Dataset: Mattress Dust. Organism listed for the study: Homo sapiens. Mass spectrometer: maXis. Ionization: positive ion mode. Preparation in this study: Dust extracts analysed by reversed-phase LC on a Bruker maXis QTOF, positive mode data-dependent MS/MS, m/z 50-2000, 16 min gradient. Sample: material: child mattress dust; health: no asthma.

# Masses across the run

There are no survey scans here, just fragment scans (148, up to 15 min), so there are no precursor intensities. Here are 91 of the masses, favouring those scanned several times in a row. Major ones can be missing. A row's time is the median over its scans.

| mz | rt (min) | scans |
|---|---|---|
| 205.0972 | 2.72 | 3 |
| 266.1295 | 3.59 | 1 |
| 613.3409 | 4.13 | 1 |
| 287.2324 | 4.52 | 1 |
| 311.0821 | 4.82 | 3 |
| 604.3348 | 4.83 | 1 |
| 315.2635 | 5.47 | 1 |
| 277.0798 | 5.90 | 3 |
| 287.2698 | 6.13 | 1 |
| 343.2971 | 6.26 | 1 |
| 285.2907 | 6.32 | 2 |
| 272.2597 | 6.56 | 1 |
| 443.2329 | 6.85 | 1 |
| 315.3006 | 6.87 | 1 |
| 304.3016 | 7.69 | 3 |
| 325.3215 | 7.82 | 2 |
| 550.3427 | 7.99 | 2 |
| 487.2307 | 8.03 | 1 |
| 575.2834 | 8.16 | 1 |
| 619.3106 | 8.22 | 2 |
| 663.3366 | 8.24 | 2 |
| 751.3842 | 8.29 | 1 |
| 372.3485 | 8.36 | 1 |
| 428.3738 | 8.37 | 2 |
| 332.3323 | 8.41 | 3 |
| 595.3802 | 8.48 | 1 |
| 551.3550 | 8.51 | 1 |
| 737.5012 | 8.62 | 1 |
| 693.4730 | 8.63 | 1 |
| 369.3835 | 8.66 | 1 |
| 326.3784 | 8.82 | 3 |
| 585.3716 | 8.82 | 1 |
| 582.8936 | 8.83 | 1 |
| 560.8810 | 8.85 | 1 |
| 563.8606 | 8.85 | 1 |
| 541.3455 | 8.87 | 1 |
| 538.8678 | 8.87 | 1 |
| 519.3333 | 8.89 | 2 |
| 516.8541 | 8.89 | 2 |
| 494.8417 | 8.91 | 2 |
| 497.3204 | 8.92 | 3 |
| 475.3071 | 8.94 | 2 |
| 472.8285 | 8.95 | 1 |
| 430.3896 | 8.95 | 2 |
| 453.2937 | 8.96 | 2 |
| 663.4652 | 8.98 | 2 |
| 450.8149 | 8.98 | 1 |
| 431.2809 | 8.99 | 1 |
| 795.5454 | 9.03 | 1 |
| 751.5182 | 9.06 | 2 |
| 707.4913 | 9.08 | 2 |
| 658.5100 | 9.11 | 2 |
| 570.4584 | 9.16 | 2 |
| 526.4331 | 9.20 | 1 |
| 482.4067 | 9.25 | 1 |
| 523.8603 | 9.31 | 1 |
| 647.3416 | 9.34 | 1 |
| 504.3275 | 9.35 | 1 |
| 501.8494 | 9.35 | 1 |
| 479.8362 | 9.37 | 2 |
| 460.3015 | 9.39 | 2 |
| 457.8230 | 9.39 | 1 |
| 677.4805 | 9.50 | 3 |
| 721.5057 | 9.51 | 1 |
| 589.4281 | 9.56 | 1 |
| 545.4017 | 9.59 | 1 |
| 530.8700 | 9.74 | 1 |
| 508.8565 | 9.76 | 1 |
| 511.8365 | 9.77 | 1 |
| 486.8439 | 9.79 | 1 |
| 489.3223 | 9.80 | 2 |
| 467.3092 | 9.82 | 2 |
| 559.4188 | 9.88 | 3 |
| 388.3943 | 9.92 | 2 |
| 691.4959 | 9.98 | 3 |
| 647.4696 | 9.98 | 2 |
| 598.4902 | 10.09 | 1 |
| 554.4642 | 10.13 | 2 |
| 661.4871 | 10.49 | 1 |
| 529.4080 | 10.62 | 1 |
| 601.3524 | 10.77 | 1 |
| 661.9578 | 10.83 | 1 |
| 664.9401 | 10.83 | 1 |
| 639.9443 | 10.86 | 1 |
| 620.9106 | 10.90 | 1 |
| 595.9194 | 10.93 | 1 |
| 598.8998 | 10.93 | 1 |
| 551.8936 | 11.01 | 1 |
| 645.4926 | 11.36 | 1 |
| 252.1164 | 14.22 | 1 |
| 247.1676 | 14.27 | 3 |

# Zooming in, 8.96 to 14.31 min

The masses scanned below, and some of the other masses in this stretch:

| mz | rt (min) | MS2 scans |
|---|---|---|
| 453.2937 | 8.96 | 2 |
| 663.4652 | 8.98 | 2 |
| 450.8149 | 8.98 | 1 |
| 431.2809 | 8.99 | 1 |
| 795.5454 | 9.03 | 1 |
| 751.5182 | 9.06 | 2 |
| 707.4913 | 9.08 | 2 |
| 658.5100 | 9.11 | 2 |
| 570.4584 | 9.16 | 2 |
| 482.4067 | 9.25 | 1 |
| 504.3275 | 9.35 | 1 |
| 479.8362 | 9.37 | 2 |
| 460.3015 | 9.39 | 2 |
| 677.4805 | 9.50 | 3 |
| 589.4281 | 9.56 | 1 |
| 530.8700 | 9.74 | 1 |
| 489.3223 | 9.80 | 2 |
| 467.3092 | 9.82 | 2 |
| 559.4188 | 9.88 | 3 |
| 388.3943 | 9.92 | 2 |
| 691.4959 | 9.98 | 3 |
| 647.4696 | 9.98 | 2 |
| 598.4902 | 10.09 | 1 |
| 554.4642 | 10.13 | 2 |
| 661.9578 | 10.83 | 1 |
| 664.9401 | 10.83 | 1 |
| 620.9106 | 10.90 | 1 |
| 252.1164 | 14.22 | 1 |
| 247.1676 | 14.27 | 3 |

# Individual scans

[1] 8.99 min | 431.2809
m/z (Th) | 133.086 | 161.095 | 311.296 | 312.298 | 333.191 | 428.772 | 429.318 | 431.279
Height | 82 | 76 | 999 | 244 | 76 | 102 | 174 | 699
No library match. Formula candidates: C24H40NaO5+, score 0.09.

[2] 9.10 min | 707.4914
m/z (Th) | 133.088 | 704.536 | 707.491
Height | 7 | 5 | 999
Composition C35H72NaO12+; not identified further. Another ion of the same compound would help confirm this.

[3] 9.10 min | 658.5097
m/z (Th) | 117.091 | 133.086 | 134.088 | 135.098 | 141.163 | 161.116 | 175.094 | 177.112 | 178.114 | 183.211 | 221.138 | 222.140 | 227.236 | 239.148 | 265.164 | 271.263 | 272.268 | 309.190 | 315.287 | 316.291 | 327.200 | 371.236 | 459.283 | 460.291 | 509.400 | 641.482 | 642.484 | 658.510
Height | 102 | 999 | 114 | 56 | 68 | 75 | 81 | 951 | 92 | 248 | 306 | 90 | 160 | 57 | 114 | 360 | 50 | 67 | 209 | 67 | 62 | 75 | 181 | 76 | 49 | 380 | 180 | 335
Tentatively C13-Alcohol-10-ethoxylate, CCCCCCCCCCCCCOCCOCCOCCOCCOCCOCCOCCOCCOCCOCCO or a related isomer (C33H68O11, [M+NH4]+). Estimated probability 0.52.
Annotated peaks: 117.091 C6H13O2+; 141.163 C10H21+; 161.116 C8H17O3+; 183.211 C13H27+; 221.138 C10H21O5+; 227.236 C15H31O+; 239.148 C10H23O6+; 265.164 C12H25O6+; 271.263 C17H35O2+; 309.190 C14H29O7+; 315.287 C19H39O3+; 327.200 C14H31O8+; 459.283 C20H43O11+ loss of C13H29N; 509.400 C27H57O8+ loss of C6H15NO3; 641.482 C33H69O11+ loss of NH3; 658.510 C33H72NO11+ (precursor)
Structure candidates for C33H68O11 [M+NH4]+, most likely first: C13-Alcohol-10-ethoxylate, CCCCCCCCCCCCCOCCOCCOCCOCCOCCOCCOCCOCCOCCOCCO, p=0.41; CC(C)CCCCCCCCCCOCCOCCOCCOCCOCCOCCOCCOCCOCCOCCO, p=0.04; something else, p=0.55

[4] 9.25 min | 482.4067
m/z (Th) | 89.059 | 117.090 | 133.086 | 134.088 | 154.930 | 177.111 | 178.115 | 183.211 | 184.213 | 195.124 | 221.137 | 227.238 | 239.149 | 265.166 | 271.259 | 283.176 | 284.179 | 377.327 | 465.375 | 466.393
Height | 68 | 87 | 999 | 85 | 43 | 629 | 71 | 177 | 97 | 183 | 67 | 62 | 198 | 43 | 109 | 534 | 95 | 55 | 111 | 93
Ion C25H56NO7+, likely [M+NH4]+ of C25H52O7; structure open. Estimated probability 0.87. Likely class: Organooxygen compounds.
Annotated peaks: 117.090 C6H13O2+; 183.211 C13H27+; 195.124 C8H19O5+; 227.238 C15H31O+; 239.149 C10H23O6+; 265.166 C12H25O6+; 283.176 C12H27O7+ loss of C13H29N; 377.327 C21H45O5+ loss of C4H11NO2; 465.375 C25H53O7+ loss of NH3
Structure candidates for C25H52O7 [M+NH4]+, most likely first: CCCCCCCCCCCCCOCCOCCOCCOCCOCCOCCO, p=0.24; CCCCCCCCCCCC(C)OCCOCCOCCOCCOCCOCCO (in silico), p=0.08; something else, p=0.68

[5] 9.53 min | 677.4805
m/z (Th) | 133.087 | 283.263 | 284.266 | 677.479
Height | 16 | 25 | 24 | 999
Tentatively CCCCCCCCCCCCCCOCCOCCOCCOCCOCCOCCOCCOCCOCCOCCO or a related isomer (C34H70O11, [M+Na]+). Another ion of the same compound would help confirm this. Estimated probability 0.51.
Annotated peaks: 283.263 C18H35O2+; 677.479 C34H70NaO11+ (precursor)

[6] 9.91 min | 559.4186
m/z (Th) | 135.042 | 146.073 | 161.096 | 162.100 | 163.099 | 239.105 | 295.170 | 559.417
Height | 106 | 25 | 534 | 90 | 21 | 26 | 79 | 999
Best ion formula, uncertain: C29H60NaO8+. A better scan would help confirm this. Estimated probability 0.72.
Annotated peaks: 161.096 C11H13O+; 559.417 C29H60NaO8+ (precursor)
Structure candidates for C29H60O8 [M+Na]+, most likely first: CCCCCCCCCCCCCOCCOCCOCCOCCOCCOCCOCCOCC, p=0.23; CCCCCCCCCCCCCCCOCCOCCOCCOCCOCCOCCOCCO, p=0.09; something else, p=0.68

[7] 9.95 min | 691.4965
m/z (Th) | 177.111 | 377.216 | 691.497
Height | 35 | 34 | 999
Ion C35H72NaO11+, likely [M+Na]+ of C35H72O11; structure open. Another ion of the same compound would help confirm this. Estimated probability 0.77.

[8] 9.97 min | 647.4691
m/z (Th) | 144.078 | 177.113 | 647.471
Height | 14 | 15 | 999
Ion C33H68NaO10+, likely [M+Na]+ of C33H68O10; structure open. A better scan would help confirm this. Estimated probability 0.72.
Structure candidates for C33H68O10 [M+Na]+, most likely first: CCCCCCCCCCCCCCCOCCOCCOCCOCCOCCOCCOCCOCCOCCO, p=0.17; CCCCCCCCCCCCOCC(C)OCC(C)OCC(C)OCCOCCOCCOCCOCCOCCO, p=0.07; CCCCCCCCCCCCCOCCOCCOCCOCCOCCOCCOCCOCCOCCOCC, p=0.06; something else, p=0.70

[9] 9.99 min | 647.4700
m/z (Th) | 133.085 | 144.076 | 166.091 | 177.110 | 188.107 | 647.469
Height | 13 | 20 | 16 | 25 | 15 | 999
Ion C33H68NaO10+, likely [M+Na]+ of C33H68O10; structure open. A better scan would help confirm this. Estimated probability 0.72.
Structure candidates for C33H68O10 [M+Na]+, most likely first: CCCCCCCCCCCCCCCOCCOCCOCCOCCOCCOCCOCCOCCOCCO, p=0.17; CCCCCCCCCCCCOCC(C)OCC(C)OCC(C)OCCOCCOCCOCCOCCOCCO, p=0.07; CCCCCCCCCCCCCOCCOCCOCCOCCOCCOCCOCCOCCOCCOCC, p=0.06; something else, p=0.70

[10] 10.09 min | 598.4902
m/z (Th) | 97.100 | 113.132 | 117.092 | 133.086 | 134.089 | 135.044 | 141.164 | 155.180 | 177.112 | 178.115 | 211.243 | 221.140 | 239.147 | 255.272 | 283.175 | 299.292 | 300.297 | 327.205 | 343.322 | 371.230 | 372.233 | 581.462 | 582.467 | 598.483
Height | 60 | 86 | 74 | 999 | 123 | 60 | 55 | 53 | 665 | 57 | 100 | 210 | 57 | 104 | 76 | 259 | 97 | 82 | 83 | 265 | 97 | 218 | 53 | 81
Tentatively CCCCCCCCCCCCCCCOCCOCCOCCOCCOCCOCCOCCOCCO or a related isomer (C31H64O9, [M+NH4]+). Estimated probability 0.51.
Annotated peaks: 97.100 C7H13+; 113.132 C8H17+; 117.092 C6H13O2+; 135.044 C8H7O2+; 141.164 C10H21+; 155.180 C11H23+; 211.243 C15H31+; 239.147 C10H23O6+; 283.175 C12H27O7+; 299.292 C19H39O2+; 371.230 C16H35O9+; 581.462 C31H65O9+ loss of NH3; 598.483 C31H68NO9+ (precursor)
Structure candidates for C31H64O9 [M+NH4]+, most likely first: CCCCCCCCCCCCCCCOCCOCCOCCOCCOCCOCCOCCOCCO, p=0.41; something else, p=0.59

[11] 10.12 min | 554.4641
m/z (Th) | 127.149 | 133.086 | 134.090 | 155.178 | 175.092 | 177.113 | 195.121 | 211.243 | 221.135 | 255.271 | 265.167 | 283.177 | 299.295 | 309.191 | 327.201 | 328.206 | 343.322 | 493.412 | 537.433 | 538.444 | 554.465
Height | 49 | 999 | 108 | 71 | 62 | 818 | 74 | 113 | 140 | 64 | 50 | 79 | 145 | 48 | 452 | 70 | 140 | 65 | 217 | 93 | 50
Tentatively CCCCCCCCCCCCCCCOCCOCCOCCOCCOCCOCCOCCO or a related isomer (C29H60O8, [M+NH4]+). Estimated probability 0.54.
Annotated peaks: 127.149 C9H19+; 155.178 C11H23+; 195.121 C8H19O5+; 211.243 C15H31+; 299.295 C19H39O2+; 327.201 C14H31O8+; 493.412 C27H57O7+ loss of C2H7NO; 537.433 C29H61O8+ loss of NH3; 554.465 C29H64NO8+ (precursor)

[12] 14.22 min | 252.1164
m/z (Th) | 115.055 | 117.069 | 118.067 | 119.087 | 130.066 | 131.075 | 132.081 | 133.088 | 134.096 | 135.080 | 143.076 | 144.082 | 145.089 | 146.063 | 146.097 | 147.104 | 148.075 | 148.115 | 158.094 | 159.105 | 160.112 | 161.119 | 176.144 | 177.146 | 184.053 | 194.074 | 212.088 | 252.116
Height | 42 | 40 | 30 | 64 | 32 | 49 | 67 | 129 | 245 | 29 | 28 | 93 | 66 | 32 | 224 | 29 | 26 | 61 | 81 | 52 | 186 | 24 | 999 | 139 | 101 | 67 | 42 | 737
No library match. Formula candidates: C12H18N3OS+, score 0.32. Neutral losses: C5H8 to 184.053.

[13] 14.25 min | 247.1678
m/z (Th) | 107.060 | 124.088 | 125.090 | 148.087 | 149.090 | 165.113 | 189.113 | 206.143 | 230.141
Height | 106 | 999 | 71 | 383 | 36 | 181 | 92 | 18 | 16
Best ion formula, uncertain: C12H19N6+. Estimated probability 0.74.
Annotated peaks: 107.060 C6H7N2+ loss of C6H12N4; 124.088 C6H10N3+ loss of C6H9N3; 148.087 C8H10N3+ loss of C4H9N3; 165.113 C8H13N4+ loss of C4H6N2; 189.113 C10H13N4+ loss of C2H6N2

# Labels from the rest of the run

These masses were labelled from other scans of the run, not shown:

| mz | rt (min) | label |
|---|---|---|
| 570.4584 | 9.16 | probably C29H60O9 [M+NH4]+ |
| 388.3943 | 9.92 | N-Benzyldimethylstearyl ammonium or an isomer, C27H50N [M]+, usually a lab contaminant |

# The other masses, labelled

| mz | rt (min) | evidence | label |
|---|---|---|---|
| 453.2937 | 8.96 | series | probably an ethoxylated polymer, one of a series 44.026 Da apart in neutral mass |
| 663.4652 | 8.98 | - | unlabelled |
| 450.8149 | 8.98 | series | probably an ethoxylated polymer, one of a series 44.026 Da apart in neutral mass |
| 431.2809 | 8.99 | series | probably an ethoxylated polymer, one of a series 44.026 Da apart in neutral mass |
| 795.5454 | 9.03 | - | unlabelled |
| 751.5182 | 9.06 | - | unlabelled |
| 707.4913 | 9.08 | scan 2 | probably C35H72NaO12+ |
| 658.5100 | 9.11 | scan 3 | tentatively C13-Alcohol-10-ethoxylate or an isomer, C33H68O11 [M+NH4]+, usually a lab contaminant |
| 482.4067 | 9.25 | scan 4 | probably C25H52O7 [M+NH4]+ |
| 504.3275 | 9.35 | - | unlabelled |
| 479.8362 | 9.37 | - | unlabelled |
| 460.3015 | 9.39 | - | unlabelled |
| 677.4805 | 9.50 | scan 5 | tentatively CCCCCCCCCCCCCCOCCOCCOCCOCCOCCOCCOCCOCCOCCOCCO or an isomer, C34H70O11 [M+Na]+, usually a lab contaminant |
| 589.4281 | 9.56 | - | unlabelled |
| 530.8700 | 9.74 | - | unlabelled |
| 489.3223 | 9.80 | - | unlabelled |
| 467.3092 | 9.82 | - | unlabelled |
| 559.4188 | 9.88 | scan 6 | tentatively C29H60NaO8+ |
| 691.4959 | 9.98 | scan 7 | probably C35H72O11 [M+Na]+ |
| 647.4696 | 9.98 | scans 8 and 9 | probably C33H68O10 [M+Na]+ |
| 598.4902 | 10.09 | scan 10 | tentatively CCCCCCCCCCCCCCCOCCOCCOCCOCCOCCOCCOCCOCCO or an isomer, C31H64O9 [M+NH4]+, usually a lab contaminant |
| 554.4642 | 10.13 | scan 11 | tentatively CCCCCCCCCCCCCCCOCCOCCOCCOCCOCCOCCOCCO or an isomer, C29H60O8 [M+NH4]+, usually a lab contaminant |
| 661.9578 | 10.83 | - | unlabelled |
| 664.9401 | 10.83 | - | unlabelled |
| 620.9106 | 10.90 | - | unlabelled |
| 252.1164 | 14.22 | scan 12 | unlabelled |
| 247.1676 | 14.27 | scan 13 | tentatively C12H19N6+ |